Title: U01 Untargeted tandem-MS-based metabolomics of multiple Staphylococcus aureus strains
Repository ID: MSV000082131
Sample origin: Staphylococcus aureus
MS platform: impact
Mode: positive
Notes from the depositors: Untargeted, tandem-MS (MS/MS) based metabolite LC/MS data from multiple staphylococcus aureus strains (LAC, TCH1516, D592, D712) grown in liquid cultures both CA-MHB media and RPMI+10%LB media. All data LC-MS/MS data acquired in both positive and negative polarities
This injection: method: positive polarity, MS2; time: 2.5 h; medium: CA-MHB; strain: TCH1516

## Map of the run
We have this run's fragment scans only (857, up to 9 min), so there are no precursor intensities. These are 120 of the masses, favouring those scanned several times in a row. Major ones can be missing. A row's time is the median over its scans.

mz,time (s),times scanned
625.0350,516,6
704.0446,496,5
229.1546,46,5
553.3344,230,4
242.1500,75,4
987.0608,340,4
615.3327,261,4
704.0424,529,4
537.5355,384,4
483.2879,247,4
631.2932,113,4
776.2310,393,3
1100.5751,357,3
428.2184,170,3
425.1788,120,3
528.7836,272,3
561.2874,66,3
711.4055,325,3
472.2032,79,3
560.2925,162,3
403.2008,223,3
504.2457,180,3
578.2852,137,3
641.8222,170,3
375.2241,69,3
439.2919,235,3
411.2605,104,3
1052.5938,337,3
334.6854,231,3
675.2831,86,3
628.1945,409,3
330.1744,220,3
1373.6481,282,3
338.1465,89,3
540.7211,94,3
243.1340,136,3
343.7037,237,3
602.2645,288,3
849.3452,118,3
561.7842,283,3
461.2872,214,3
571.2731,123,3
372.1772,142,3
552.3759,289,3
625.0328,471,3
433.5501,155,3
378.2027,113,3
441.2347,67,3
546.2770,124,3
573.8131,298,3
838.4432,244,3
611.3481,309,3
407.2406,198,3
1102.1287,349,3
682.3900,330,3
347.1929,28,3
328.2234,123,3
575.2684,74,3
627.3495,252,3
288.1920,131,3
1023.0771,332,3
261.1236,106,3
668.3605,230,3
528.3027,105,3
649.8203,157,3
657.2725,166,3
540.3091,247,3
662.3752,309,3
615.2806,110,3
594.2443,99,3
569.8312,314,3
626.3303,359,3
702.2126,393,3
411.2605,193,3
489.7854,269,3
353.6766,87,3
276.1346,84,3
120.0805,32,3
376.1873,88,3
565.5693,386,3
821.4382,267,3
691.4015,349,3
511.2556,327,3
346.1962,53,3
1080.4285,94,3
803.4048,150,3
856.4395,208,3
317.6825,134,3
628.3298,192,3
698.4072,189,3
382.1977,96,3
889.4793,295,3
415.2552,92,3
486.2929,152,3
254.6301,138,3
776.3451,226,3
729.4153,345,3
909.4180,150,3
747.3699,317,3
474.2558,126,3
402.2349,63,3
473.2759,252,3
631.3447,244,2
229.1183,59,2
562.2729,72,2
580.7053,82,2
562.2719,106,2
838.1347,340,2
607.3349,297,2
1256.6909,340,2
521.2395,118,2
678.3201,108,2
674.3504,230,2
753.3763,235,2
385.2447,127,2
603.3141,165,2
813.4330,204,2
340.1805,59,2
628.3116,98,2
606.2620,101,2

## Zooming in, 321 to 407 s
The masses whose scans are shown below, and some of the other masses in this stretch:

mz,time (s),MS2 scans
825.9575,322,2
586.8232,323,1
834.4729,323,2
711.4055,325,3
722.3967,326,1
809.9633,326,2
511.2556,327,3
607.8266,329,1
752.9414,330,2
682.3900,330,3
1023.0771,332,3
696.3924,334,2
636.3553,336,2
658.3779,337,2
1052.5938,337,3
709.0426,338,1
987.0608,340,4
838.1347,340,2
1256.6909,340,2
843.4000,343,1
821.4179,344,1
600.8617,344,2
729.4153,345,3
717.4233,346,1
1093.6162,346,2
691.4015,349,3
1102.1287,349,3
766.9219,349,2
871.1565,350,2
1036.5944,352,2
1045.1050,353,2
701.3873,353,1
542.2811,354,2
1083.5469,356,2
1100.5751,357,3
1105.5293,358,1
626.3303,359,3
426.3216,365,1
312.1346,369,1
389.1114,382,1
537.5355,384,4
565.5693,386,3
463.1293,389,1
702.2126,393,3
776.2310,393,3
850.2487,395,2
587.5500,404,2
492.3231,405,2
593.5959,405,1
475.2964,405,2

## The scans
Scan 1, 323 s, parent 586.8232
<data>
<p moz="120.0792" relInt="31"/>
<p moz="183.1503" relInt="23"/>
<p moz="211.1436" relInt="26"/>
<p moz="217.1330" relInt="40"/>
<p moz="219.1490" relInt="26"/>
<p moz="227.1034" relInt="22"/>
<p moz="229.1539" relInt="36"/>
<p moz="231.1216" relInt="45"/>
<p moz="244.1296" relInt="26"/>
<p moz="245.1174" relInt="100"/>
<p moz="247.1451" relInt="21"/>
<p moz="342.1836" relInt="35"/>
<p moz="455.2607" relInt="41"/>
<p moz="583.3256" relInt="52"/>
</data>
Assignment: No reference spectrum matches. No confident formula.

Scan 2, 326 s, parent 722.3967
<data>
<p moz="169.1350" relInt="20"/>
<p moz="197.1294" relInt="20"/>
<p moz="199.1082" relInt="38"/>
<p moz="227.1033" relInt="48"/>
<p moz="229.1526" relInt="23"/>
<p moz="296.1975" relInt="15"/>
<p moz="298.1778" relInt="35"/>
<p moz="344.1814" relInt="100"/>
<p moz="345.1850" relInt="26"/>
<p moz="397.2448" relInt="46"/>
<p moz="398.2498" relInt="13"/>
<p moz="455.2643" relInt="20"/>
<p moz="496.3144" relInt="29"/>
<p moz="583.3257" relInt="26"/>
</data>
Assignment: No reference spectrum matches. No confident formula.

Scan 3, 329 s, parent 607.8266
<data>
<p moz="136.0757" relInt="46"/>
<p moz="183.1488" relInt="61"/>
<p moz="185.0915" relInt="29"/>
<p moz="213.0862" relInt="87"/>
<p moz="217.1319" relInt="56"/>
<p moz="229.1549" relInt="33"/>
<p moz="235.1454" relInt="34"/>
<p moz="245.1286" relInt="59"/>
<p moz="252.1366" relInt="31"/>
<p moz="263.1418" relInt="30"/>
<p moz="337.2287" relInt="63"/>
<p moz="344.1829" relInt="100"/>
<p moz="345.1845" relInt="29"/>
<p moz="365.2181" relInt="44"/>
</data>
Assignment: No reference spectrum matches. No confident formula.

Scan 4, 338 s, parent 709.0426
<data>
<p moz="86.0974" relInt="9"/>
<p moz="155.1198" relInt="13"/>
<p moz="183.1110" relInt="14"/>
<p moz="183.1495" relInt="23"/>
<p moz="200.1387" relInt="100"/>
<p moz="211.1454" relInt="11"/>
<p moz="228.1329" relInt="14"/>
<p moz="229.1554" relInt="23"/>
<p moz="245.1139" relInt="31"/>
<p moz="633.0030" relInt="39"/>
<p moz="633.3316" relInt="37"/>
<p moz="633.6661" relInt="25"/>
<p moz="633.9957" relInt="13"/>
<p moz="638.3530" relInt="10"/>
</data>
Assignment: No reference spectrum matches. No confident formula. Low-mass fragments fit 86.0974 C5H12N+.

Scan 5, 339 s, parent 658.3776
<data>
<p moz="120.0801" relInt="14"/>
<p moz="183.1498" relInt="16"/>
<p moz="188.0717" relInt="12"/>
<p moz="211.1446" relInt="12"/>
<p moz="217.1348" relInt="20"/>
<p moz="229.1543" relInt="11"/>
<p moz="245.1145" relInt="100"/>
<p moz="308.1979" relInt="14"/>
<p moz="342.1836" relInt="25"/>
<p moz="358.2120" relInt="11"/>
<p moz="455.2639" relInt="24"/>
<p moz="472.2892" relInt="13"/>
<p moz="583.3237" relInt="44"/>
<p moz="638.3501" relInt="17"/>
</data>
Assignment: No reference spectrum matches. No confident formula.

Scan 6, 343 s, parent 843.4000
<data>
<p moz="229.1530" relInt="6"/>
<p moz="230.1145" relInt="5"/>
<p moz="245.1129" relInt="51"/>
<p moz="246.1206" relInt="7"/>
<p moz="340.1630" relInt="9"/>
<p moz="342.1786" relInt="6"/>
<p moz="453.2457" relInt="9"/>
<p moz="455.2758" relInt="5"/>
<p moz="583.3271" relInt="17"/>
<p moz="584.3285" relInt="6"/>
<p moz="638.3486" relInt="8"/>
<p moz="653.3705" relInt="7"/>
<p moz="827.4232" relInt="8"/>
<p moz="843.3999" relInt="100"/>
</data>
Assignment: C41H56N8NaO10+; most likely C41H56N8O10 as [M+Na]+. No structure assigned. Another ion of the same compound would help confirm this.

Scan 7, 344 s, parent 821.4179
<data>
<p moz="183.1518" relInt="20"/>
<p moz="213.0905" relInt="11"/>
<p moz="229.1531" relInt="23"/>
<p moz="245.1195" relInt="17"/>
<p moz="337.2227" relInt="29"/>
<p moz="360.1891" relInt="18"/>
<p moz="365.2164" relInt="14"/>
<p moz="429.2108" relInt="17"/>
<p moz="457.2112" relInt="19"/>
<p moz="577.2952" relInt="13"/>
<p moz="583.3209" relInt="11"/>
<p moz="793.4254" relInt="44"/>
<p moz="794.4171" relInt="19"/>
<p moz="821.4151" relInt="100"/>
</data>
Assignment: Appears at about the same time as scan 6, and together they fit one molecule, C41H56N8O10, as [M+Na]+ there and [M+H]+ here. That would make the ion C41H57N8O10+.
Peaks:
  821.4151: C41H57N8O10+ (precursor)
  793.4254: C40H57N8O9+
  213.0905: C14H13O2+

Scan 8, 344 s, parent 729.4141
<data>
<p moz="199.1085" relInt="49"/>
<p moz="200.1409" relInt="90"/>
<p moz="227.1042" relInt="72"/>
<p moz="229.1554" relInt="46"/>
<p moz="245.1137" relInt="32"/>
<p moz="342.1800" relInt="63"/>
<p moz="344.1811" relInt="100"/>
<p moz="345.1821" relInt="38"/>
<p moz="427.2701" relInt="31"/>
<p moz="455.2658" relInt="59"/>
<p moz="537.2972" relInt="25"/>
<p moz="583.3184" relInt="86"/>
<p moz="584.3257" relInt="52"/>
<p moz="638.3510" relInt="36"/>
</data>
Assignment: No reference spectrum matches. No confident formula. Mass differences fit C3H9NO2 to 638.3510.

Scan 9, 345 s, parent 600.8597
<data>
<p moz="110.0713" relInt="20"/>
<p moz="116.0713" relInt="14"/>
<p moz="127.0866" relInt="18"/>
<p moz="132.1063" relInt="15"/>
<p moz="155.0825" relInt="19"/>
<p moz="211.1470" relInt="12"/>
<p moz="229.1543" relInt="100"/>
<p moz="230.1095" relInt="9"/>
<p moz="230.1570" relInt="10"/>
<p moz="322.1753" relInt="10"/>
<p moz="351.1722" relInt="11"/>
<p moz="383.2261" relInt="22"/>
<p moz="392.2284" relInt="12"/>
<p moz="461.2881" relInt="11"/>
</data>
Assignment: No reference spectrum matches. No confident formula. Low-mass fragments fit 116.0713 C5H10NO2+.

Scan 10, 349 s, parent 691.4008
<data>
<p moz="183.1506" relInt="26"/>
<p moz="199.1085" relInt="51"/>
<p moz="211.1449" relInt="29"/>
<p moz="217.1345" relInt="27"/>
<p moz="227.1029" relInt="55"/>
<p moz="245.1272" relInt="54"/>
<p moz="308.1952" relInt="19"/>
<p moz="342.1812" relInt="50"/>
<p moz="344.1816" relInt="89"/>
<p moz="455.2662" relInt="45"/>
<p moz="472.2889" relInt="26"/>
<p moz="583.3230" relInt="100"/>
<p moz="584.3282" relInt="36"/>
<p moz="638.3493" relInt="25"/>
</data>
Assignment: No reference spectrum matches. No confident formula.

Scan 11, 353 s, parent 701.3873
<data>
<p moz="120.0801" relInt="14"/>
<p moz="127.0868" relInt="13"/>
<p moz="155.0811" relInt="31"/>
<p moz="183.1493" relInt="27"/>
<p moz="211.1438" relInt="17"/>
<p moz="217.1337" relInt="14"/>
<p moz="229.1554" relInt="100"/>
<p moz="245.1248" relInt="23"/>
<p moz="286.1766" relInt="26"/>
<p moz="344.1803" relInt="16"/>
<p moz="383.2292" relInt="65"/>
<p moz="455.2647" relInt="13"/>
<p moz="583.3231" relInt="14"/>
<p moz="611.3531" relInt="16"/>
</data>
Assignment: Tentative composition C35H53N6O9+.
Peaks:
  611.3531: C32H47N6O6+
  344.1803: C15H26N3O6+
  286.1766: C13H24N3O4+
  245.1248: C9H17N4O4+
  229.1554: C11H21N2O3+
  217.1337: C13H17N2O+
  211.1438: C11H19N2O2+
  183.1493: C10H19N2O+
  155.0811: C7H11N2O2+
  127.0868: C6H11N2O+
  120.0801: C8H10N+

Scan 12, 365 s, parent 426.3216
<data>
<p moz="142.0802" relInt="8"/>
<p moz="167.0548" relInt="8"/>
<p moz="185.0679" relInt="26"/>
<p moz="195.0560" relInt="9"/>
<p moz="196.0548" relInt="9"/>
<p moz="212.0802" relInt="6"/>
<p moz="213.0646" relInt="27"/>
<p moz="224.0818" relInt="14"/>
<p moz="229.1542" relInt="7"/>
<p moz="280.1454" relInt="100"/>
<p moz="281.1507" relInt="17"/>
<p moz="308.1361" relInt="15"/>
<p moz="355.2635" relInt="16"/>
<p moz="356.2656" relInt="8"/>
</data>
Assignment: Tentative composition C24H44NO5+. This scan alone may not settle the call. Some main peaks are unassigned, so the spectrum may be mixed.

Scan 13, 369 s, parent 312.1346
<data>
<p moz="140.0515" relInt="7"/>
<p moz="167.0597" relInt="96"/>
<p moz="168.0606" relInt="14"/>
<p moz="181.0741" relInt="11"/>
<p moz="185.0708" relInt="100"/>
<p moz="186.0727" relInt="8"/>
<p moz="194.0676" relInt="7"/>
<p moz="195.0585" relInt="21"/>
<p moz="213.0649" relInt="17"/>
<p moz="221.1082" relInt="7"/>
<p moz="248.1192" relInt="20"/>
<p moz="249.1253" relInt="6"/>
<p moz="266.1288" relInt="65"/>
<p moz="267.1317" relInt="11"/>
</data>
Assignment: Tentatively CC(C)C(NC(=O)c1cc2c(cn1)[nH]c1ccccc12)C(=O)O (C17H17N3O3, [M+H]+).
Chance of each structure for C17H17N3O3 [M+H]+:
  CC(C)C(NC(=O)c1cc2c(cn1)[nH]c1ccccc12)C(=O)O 0.57
  CC(C)C(NC(=O)c1nccc2c1[nH]c1ccccc12)C(=O)O (in silico) 0.05
  none of these 0.38
Peaks:
  266.1288: C16H16N3O+
  248.1192: C16H14N3+
  221.1082: C15H13N2+
  213.0649: C12H9N2O2+
  185.0708: C11H9N2O+
  181.0741: C12H9N2+
  167.0597: C11H7N2+

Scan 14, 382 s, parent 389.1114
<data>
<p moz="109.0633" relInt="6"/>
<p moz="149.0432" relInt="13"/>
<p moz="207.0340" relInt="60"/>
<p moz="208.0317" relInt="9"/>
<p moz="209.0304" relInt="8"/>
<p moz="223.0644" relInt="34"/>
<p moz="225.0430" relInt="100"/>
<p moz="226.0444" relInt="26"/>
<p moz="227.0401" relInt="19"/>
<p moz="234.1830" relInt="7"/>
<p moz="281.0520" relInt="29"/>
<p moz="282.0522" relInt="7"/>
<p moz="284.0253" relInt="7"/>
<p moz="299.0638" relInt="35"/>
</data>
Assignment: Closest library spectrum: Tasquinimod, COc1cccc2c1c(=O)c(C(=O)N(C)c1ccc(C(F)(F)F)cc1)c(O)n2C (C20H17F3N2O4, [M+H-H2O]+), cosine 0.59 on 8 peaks; too weak to name it. No confident formula.

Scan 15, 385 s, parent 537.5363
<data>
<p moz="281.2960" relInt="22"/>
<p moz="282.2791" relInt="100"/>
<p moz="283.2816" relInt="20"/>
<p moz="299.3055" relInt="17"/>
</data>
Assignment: [M+H]+ of C34H68N2O2; a weak lead is N-[2-(hexadecanoylamino)ethyl]hexadecanamide, CCCCCCCCCCCCCCCC(=O)NCCNC(=O)CCCCCCCCCCCCCCC or something close to it.
Peaks:
  299.3055: C18H39N2O+
  282.2791: C18H36NO+
  281.2960: C18H37N2+

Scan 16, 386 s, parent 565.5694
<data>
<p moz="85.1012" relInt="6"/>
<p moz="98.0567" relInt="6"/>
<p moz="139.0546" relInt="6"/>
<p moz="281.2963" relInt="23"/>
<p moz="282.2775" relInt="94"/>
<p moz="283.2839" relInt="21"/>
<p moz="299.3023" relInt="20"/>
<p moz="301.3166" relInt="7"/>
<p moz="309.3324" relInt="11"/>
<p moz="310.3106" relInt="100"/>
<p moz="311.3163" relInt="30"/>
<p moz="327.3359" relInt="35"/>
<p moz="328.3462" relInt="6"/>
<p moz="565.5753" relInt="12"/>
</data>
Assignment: [M+H]+ of C36H72N2O2; probably N-[2-(hexadecanoylamino)ethyl]octadecanamide, CCCCCCCCCCCCCCCCCC(=O)NCCNC(=O)CCCCCCCCCCCCCCC or a near isomer.
Peaks:
  327.3359: C20H43N2O+
  310.3106: C20H40NO+
  282.2775: C18H36NO+
  281.2963: C18H37N2+
  85.1012: C6H13+

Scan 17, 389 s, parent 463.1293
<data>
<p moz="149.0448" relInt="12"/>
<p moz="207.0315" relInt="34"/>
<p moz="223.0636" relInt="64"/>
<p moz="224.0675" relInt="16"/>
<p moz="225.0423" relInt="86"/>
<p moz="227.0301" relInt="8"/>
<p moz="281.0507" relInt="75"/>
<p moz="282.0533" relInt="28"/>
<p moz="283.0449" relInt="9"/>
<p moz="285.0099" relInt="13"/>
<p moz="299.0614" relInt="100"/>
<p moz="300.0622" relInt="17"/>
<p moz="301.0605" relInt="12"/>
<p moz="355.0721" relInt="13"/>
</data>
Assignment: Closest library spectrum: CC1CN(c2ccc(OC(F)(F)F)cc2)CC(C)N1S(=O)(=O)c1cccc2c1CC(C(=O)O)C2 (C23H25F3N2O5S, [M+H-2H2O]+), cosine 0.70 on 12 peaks; too weak to name it. No confident formula.

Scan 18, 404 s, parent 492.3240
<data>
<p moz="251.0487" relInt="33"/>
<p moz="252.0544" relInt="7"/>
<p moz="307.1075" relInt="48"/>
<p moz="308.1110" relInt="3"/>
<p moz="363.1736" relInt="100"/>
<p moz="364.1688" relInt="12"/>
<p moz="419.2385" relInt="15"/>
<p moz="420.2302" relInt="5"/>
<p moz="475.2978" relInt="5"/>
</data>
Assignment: Tentatively bis(2,4-ditert-butylphenyl) hydrogen phosphate, CC(C)(C)c1ccc(OP(=O)(O)Oc2ccc(C(C)(C)C)cc2C(C)(C)C)c(C(C)(C)C)c1 (C28H43O4P, [M+NH4]+).
Chance of each structure for C28H43O4P [M+NH4]+:
  bis(2,4-ditert-butylphenyl) hydrogen phosphate, CC(C)(C)c1ccc(OP(=O)(O)Oc2ccc(C(C)(C)C)cc2C(C)(C)C)c(C(C)(C)C)c1 0.63
  bis(2,6-ditert-butylphenyl) hydrogen phosphate, CC(C)(C)c1cccc(C(C)(C)C)c1OP(=O)(O)Oc1c(C(C)(C)C)cccc1C(C)(C)C 0.04
  bis(3,5-ditert-butylphenyl) hydrogen phosphate, CC(C)(C)c1cc(OP(=O)(O)Oc2cc(C(C)(C)C)cc(C(C)(C)C)c2)cc(C(C)(C)C)c1 0.03
  none of these 0.30
Peaks:
  475.2978: C28H44O4P+
  420.2302: C23H35NO4P+
  364.1688: C19H27NO4P+
  363.1736: C20H28O4P+
  307.1075: C16H20O4P+

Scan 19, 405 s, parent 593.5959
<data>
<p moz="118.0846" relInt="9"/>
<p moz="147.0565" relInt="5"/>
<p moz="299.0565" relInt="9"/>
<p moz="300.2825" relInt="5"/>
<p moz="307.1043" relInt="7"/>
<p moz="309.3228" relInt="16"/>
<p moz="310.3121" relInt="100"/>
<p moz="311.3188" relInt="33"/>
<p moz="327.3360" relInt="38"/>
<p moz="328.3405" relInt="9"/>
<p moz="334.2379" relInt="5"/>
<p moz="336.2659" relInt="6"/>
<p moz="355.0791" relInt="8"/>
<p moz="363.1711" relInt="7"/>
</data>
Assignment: C38H77N2O2+; most likely C38H76N2O2 as [M+H]+. No structure assigned. This scan alone may not settle the call.
Chance of each structure for C38H76N2O2 [M+H]+:
  CCCCCCCCCCCCCCCCCC(=O)NCCNC(=O)CCCCCCCCCCCCCCCCC 0.35
  CC(C)CCCCCCCCCCCCCCC(=O)NCCNC(=O)CCCCCCCCCCCCCCC(C)C 0.04
  none of these 0.61
Peaks:
  327.3360: C20H43N2O+
  310.3121: C20H40NO+
  118.0846: C5H12NO2+

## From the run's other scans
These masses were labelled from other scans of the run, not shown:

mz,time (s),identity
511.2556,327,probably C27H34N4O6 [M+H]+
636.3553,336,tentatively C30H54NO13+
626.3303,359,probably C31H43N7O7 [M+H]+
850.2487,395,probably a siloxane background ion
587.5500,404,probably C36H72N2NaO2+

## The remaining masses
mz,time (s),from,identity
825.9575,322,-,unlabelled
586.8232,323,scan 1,unlabelled
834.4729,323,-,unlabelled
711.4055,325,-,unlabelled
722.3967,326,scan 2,unlabelled
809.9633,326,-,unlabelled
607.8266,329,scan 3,unlabelled
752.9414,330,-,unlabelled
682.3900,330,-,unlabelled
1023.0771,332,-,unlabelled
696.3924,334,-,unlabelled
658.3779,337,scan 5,unlabelled
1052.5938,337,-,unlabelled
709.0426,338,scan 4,unlabelled
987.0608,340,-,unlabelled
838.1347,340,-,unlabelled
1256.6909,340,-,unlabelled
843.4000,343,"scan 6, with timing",probably [M+Na]+ of the molecule that gives 821.4179 (C41H56N8O10)
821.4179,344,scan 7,probably C41H56N8O10 [M+H]+
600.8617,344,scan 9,unlabelled
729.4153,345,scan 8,unlabelled
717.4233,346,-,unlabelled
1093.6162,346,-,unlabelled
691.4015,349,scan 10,unlabelled
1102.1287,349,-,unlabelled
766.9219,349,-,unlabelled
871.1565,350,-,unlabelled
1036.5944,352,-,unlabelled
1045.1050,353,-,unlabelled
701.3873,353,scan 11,tentatively C35H53N6O9+
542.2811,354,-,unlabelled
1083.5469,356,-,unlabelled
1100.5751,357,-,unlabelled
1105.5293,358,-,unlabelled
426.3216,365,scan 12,tentatively C24H44NO5+ (the spectrum may be mixed)
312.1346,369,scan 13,"tentatively CC(C)C(NC(=O)c1cc2c(cn1)[nH]c1ccccc12)C(=O)O, C17H17N3O3 [M+H]+"
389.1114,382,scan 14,unlabelled
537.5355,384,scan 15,"tentatively N-[2-(hexadecanoylamino)ethyl]hexadecanamide or an isomer, C34H68N2O2 [M+H]+, usually a lab contaminant"
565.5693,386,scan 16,"likely N-[2-(hexadecanoylamino)ethyl]octadecanamide or an isomer, C36H72N2O2 [M+H]+, usually a lab contaminant"
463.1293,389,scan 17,unlabelled
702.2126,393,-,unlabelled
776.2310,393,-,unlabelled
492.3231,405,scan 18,"tentatively bis(2,4-ditert-butylphenyl) hydrogen phosphate, C28H43O4P [M+NH4]+, usually a lab contaminant"
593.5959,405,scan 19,probably C38H76N2O2 [M+H]+
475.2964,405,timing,"probably [M+H]+ of the molecule that gives 492.3231 (C28H43O4P), usually a lab contaminant"

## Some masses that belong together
- At 344 s, 2 masses probably come from one molecule, C41H56N8O10: 821.4179 [M+H]+ and 843.4000 [M+Na]+.
- At 405 s, 2 masses probably come from one molecule, tentatively bis(2,4-ditert-butylphenyl) hydrogen phosphate (C28H43O4P), usually a lab contaminant: 492.3231 [M+NH4]+ and 475.2964 [M+H]+.